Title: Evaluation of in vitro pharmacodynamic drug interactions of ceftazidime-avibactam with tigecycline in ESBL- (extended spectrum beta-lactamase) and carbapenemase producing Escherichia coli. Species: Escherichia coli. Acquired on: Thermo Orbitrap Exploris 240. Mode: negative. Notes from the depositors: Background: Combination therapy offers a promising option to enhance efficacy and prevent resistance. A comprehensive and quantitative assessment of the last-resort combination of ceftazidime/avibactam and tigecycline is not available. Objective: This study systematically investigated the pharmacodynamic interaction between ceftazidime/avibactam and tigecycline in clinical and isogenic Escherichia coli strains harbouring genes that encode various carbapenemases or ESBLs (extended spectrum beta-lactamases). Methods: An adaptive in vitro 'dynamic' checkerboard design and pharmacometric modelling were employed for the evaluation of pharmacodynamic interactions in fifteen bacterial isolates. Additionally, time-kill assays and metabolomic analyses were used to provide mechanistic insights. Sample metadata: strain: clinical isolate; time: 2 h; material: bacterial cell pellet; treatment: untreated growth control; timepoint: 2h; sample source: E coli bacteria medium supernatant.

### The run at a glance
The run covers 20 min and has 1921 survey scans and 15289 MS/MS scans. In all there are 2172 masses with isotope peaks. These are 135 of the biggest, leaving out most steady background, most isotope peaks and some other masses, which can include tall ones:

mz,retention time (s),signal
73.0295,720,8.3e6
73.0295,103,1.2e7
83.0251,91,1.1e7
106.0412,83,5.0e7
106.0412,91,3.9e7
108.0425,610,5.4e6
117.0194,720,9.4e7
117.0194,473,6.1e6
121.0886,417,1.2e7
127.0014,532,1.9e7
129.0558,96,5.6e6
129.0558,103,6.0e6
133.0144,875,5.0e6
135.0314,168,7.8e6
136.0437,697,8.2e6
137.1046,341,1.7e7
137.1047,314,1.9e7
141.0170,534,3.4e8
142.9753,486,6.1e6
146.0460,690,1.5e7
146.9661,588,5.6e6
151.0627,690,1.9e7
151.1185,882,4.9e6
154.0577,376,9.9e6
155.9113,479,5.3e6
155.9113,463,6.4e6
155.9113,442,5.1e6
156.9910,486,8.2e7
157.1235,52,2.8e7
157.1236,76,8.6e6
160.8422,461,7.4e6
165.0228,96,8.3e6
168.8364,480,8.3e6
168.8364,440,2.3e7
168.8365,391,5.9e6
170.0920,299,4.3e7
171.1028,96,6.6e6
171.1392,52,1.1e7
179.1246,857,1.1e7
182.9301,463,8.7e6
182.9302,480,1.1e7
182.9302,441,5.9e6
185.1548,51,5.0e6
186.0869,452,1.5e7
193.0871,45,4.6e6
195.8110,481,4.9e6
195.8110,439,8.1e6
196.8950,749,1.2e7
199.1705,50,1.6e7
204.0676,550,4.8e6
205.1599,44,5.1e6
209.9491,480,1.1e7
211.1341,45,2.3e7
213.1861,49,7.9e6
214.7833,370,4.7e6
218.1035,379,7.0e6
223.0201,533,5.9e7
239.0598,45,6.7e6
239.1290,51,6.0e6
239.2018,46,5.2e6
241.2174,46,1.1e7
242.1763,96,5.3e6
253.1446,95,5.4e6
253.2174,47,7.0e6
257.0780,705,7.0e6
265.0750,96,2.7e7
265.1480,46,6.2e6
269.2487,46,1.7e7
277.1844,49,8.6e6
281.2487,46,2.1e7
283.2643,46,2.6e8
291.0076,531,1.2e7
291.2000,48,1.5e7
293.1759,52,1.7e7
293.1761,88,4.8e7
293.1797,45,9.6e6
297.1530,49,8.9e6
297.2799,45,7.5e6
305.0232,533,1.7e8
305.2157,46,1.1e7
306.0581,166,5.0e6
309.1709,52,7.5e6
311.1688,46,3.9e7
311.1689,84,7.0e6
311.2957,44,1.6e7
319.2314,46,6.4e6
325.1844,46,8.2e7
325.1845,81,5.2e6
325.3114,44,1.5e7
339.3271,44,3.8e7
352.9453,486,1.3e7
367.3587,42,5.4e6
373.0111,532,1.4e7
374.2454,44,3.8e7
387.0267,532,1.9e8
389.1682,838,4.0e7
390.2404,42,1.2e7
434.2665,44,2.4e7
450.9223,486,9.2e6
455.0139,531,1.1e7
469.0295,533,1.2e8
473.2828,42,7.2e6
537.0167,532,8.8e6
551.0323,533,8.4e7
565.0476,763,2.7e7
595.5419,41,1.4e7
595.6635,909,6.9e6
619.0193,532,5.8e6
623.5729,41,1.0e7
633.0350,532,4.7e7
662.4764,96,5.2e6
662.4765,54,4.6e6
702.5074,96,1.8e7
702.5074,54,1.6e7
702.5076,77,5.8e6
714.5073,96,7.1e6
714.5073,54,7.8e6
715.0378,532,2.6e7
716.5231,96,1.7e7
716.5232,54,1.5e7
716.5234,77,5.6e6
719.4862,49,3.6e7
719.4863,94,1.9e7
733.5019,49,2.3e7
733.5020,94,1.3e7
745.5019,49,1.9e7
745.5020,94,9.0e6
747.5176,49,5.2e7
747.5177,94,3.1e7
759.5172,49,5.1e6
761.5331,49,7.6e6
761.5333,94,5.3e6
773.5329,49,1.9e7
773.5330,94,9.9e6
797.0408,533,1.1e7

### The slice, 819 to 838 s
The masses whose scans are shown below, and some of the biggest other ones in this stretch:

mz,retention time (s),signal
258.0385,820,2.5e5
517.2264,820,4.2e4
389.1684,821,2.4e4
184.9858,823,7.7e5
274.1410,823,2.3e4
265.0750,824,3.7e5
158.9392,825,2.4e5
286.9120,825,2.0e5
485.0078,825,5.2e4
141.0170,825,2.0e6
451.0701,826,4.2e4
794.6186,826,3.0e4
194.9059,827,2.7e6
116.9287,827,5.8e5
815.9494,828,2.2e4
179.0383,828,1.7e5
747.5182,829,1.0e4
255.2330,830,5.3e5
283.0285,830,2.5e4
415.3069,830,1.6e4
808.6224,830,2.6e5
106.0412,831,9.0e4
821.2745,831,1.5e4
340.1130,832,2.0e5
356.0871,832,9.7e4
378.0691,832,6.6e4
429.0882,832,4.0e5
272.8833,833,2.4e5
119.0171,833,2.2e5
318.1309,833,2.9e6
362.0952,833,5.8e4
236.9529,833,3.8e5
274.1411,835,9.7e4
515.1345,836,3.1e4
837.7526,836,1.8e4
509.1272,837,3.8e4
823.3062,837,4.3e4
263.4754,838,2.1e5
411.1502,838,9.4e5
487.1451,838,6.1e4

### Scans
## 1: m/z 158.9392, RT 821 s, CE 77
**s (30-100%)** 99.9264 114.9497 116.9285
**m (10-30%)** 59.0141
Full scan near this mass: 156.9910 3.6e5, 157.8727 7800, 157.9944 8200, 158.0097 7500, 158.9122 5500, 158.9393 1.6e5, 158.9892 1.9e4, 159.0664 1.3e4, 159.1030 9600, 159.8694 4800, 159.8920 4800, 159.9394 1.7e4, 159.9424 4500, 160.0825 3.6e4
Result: Likely inorganic or metal-containing ion. (p = 0.80)

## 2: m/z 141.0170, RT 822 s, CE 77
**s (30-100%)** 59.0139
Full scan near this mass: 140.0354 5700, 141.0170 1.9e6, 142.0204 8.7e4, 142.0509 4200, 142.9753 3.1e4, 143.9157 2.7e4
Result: Ion formula C4H6NaO4-; adduct and structure open. Another ion of the same compound would help confirm this. (p = 0.90).
Assigned peaks:
- 59.0139 C2H3O2- loss of C2H3NaO2

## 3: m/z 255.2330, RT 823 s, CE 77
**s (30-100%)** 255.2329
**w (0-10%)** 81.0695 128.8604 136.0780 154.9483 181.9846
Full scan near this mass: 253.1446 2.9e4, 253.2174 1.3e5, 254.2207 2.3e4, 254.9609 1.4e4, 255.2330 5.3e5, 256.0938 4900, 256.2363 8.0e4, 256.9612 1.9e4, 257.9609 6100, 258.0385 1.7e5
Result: Ion formula probably C16H31O2-.

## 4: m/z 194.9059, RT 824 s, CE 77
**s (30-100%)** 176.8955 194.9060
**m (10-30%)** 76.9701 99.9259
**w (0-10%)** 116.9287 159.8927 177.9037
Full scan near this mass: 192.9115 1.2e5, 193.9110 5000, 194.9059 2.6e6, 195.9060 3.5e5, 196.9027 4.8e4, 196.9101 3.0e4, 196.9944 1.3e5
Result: Likely inorganic or metal-containing ion. (p = 0.80)

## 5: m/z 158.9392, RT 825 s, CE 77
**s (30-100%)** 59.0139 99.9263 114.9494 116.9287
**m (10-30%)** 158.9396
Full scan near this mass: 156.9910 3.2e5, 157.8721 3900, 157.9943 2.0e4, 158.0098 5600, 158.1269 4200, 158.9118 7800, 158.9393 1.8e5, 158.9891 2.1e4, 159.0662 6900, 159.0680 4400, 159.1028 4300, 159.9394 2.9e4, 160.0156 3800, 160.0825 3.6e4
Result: Likely inorganic or metal-containing ion. (p = 0.80)

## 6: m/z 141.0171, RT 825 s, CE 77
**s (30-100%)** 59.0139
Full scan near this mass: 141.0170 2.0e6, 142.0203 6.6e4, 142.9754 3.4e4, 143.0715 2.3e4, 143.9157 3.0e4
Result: Ion formula probably C4H6NaO4-. Another ion of the same compound would help confirm this. (p = 0.88).
Assigned peaks:
- 59.0139 C2H3O2- loss of C2H3NaO2

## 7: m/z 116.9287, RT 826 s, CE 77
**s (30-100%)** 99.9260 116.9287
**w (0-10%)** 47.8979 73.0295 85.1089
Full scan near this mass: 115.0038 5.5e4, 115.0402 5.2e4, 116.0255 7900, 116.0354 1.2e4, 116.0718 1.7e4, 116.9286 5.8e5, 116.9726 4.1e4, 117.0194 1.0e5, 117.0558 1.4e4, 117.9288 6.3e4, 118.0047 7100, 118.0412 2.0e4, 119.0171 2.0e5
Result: Likely inorganic or metal-containing ion. (p = 0.65)

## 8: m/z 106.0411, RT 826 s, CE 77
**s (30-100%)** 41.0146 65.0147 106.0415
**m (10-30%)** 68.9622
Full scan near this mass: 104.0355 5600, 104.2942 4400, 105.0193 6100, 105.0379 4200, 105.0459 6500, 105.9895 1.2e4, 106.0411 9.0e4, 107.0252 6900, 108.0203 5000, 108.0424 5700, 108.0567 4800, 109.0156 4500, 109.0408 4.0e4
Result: C5H4N3-; most likely C5H5N3 as [M-H]-. No structure assigned. (p = 0.89).
Assigned peaks:
- 106.0415 C5H4N3- precursor
- 65.0147 C3HN2- loss of C2H3N

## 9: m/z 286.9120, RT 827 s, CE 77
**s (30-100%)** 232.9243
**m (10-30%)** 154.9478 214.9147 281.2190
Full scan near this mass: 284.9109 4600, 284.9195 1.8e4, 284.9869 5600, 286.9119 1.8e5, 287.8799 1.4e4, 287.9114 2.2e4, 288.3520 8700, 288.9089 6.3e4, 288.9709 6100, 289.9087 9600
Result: Likely inorganic or metal-containing ion. This scan alone may not settle the call. (p = 0.78)

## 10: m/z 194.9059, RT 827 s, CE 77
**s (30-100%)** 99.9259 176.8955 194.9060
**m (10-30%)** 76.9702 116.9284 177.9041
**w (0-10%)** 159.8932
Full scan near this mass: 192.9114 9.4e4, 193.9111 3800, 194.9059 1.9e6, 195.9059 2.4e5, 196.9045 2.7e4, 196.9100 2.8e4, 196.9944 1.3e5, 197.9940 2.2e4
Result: Likely inorganic or metal-containing ion. (p = 0.80)

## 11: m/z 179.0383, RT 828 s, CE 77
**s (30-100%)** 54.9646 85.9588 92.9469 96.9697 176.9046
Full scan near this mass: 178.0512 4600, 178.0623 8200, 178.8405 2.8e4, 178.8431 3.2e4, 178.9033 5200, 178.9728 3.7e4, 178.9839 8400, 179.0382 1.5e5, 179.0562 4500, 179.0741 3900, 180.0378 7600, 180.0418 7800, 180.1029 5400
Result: Likely inorganic or metal-containing ion. (p = 0.65)

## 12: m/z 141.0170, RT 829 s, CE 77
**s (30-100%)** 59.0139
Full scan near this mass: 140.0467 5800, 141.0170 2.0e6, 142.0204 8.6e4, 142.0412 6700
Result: Ion formula probably C4H6NaO4-. Another ion of the same compound would help confirm this. (p = 0.87).
Assigned peaks:
- 59.0139 C2H3O2- loss of C2H3NaO2

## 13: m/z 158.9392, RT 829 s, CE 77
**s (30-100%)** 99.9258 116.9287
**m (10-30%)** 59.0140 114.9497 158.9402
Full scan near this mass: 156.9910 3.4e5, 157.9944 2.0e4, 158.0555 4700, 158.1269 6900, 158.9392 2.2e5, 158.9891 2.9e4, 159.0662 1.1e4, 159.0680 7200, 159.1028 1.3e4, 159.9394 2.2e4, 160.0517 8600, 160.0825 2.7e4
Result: Likely inorganic or metal-containing ion. (p = 0.80)

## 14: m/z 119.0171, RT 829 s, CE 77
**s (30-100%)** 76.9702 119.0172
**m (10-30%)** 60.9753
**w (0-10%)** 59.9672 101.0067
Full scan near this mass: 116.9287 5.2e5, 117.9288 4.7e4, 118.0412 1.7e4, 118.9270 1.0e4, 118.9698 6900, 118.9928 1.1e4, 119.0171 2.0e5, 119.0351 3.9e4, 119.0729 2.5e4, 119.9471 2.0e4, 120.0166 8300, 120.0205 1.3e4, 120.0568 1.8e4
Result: Ion formula probably C4H7O2S-. (p = 0.51).
Assigned peaks:
- 119.0172 C4H7O2S- precursor
- 101.0067 C4H5OS- loss of H2O
- 76.9702 CHO2S- loss of C3H6
- 60.9753 CHOS- loss of C3H6O

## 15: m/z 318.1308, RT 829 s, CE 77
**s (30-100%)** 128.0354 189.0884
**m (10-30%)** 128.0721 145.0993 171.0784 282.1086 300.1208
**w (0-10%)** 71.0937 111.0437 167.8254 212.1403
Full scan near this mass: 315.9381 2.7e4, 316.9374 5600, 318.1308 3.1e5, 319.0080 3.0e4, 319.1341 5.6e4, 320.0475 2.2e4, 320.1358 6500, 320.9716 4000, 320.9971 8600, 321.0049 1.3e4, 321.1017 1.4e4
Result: Ion formula C12H20N3O7-; adduct and structure open. (p = 1.00). Class: Carboxylic acids and derivatives.
Assigned peaks:
- 300.1208 C12H18N3O6- loss of H2O
- 212.1403 C10H18N3O2- loss of C2H2O5
- 189.0884 C7H13N2O4- loss of C5H7NO3
- 171.0784 C7H11N2O3- loss of C5H9NO4
- 145.0993 C6H13N2O2- loss of C6H7NO5
- 128.0721 C6H10NO2- loss of C6H10N2O5
- 128.0354 C5H6NO3- loss of C7H14N2O4

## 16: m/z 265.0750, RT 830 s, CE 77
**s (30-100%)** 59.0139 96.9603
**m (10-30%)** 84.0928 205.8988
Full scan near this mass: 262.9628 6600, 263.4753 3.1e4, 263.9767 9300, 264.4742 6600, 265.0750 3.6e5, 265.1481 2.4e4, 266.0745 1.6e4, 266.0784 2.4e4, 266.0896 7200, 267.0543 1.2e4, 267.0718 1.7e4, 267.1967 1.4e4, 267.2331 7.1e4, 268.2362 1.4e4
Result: Ion formula probably C10H17O6S-. (p = 0.59).
Assigned peaks:
- 96.9603 HO4S- loss of C10H16O2
- 59.0139 C2H3O2-

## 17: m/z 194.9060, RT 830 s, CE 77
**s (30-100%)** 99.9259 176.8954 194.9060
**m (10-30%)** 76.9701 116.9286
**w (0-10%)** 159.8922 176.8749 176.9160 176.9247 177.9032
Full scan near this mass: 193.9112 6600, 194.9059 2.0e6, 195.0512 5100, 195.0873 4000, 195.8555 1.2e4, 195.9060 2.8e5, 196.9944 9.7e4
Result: Likely inorganic or metal-containing ion. (p = 0.80)

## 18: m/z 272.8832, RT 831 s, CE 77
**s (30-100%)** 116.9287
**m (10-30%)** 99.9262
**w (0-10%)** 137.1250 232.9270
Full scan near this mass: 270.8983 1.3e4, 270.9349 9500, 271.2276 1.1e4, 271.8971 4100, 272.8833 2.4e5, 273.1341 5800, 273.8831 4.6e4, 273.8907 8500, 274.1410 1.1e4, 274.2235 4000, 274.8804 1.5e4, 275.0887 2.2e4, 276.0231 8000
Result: Likely inorganic or metal-containing ion. (p = 0.65)

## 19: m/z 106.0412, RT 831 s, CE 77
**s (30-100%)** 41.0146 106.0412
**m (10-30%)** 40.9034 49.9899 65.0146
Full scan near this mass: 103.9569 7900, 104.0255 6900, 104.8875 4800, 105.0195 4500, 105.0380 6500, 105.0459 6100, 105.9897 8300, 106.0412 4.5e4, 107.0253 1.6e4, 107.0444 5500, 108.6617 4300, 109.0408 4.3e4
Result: C5H4N3-; most likely C5H5N3 as [M-H]-. No structure assigned. (p = 0.90).
Assigned peaks:
- 106.0412 C5H4N3- precursor
- 65.0146 C3HN2- loss of C2H3N

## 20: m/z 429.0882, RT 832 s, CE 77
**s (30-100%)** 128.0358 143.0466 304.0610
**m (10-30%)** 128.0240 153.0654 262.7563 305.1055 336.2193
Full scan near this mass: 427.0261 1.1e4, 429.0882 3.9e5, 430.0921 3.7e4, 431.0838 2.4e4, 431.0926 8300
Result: No confident formula. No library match.

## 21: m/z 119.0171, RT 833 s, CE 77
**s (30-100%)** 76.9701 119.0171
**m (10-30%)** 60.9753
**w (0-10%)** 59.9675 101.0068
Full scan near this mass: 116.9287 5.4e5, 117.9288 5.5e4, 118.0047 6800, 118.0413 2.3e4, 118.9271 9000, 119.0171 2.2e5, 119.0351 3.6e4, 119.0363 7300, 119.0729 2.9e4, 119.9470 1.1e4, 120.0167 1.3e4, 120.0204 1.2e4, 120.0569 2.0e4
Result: Ion formula probably C4H7O2S-. (p = 0.51). Class: Sulfonyls.
Assigned peaks:
- 119.0171 C4H7O2S- precursor
- 101.0068 C4H5OS- loss of H2O
- 76.9701 CHO2S- loss of C3H6
- 60.9753 CHOS- loss of C3H6O

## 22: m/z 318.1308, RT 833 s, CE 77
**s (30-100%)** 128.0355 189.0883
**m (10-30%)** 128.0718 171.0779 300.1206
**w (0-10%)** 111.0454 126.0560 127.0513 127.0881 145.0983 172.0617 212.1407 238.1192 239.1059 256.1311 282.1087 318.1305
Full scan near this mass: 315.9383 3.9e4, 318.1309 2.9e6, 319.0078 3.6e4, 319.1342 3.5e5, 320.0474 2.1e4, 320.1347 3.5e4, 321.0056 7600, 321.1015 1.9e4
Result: Ion formula C12H20N3O7-; adduct and structure open. (p = 1.00). Class: Carboxylic acids and derivatives.
Assigned peaks:
- 318.1305 C12H20N3O7- precursor
- 300.1206 C12H18N3O6- loss of H2O
- 282.1087 C12H16N3O5- loss of 2 H2O
- 256.1311 C11H18N3O4- loss of CH2O3
- 189.0883 C7H13N2O4- loss of C5H7NO3
- 171.0779 C7H11N2O3- loss of C5H9NO4
- 145.0983 C6H13N2O2- loss of C6H7NO5
- 128.0718 C6H10NO2- loss of C6H10N2O5
- 128.0355 C5H6NO3- loss of C7H14N2O4
- 127.0881 C6H11N2O- loss of C6H9NO6
- 127.0513 C5H7N2O2- loss of C7H13NO5

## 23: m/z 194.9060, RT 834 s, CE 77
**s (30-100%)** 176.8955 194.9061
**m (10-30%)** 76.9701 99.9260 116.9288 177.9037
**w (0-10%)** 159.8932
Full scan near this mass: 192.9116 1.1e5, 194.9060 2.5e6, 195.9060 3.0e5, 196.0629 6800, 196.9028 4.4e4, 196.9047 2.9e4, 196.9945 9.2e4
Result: Likely inorganic or metal-containing ion. (p = 0.80)

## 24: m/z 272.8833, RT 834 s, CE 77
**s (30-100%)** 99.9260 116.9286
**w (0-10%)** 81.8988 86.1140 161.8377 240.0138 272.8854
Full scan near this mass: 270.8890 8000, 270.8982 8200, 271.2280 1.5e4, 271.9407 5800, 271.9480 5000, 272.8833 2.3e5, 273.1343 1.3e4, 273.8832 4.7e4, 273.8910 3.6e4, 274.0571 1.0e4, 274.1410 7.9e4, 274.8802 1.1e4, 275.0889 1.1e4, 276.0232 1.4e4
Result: Likely inorganic or metal-containing ion. (p = 0.65)

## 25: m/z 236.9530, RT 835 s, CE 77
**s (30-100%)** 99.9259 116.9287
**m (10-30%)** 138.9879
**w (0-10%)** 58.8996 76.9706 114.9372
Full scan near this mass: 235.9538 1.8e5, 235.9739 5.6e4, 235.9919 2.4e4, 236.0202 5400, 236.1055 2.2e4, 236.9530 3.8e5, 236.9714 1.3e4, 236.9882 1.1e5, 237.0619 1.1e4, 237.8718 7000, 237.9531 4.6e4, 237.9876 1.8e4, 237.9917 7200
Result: Likely inorganic or metal-containing ion. (p = 0.80)

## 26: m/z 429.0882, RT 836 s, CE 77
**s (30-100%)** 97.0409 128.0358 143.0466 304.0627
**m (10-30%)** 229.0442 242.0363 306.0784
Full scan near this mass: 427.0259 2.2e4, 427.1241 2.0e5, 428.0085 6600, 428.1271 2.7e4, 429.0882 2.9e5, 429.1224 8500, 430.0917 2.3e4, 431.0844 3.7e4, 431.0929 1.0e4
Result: Ranked ion formulas (unconfirmed): C19H17N4O6S- 0.25. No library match.

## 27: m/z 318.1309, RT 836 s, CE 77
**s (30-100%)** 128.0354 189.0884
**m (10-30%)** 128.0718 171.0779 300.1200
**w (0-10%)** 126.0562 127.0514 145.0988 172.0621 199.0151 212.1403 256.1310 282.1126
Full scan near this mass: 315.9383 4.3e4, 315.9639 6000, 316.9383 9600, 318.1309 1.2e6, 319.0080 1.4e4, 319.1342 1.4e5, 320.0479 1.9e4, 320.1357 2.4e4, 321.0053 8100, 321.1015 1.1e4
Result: Ion formula C12H20N3O7-; adduct and structure open. (p = 1.00).
Assigned peaks:
- 300.1200 C12H18N3O6- loss of H2O
- 256.1310 C11H18N3O4- loss of CH2O3
- 212.1403 C10H18N3O2- loss of C2H2O5
- 189.0884 C7H13N2O4- loss of C5H7NO3
- 172.0621 C7H10NO4- loss of C5H10N2O3
- 171.0779 C7H11N2O3- loss of C5H9NO4
- 145.0988 C6H13N2O2- loss of C6H7NO5
- 128.0718 C6H10NO2- loss of C6H10N2O5
- 128.0354 C5H6NO3- loss of C7H14N2O4
- 127.0514 C5H7N2O2- loss of C7H13NO5

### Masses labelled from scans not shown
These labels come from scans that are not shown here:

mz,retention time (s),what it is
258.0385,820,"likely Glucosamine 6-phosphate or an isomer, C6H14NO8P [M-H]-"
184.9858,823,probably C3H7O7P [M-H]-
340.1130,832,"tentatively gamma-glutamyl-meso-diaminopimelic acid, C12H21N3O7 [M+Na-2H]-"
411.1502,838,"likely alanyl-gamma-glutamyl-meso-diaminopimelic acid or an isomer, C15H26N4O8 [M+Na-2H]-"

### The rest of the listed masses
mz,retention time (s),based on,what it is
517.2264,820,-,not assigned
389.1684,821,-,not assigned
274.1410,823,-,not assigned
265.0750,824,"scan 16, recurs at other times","tentatively C10H17O6S- (perhaps background, or a peak's tail)"
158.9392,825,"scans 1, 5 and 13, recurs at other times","probably an inorganic or metal-containing ion (perhaps background, or a peak's tail)"
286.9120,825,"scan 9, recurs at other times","probably an inorganic or metal-containing ion (perhaps background, or a peak's tail)"
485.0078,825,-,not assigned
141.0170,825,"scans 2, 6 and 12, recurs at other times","probably C4H6NaO4- (perhaps background, or a peak's tail)"
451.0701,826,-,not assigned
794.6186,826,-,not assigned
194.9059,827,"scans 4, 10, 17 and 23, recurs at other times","probably an inorganic or metal-containing ion (perhaps background, or a peak's tail)"
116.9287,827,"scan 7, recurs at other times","probably an inorganic or metal-containing ion (perhaps background, or a peak's tail)"
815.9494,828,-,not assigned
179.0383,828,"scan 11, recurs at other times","probably an inorganic or metal-containing ion (perhaps background, or a peak's tail)"
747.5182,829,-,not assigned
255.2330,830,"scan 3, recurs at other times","tentatively C16H31O2- (perhaps background, or a peak's tail)"
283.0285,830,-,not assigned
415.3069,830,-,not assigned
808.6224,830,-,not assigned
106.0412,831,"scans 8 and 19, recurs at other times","probably C5H5N3 [M-H]- (perhaps background, or a peak's tail)"
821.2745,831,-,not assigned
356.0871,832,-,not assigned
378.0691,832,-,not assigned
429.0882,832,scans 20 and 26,not assigned
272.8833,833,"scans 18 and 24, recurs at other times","probably an inorganic or metal-containing ion (perhaps background, or a peak's tail)"
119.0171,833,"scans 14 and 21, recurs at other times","tentatively C4H7O2S- (perhaps background, or a peak's tail)"
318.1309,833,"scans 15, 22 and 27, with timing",probably [M-H]- of the molecule that gives 340.1130 (tentatively gamma-glutamyl-meso-diaminopimelic acid)
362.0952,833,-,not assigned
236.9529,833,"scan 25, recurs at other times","probably an inorganic or metal-containing ion (perhaps background, or a peak's tail)"
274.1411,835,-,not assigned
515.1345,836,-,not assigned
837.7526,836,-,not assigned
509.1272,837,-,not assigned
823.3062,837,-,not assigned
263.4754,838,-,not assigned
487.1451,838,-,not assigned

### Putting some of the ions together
- At 832 s, 2 masses probably come from one molecule, tentatively gamma-glutamyl-meso-diaminopimelic acid (C12H21N3O7): 340.1130 [M+Na-2H]- and 318.1309 [M-H]-.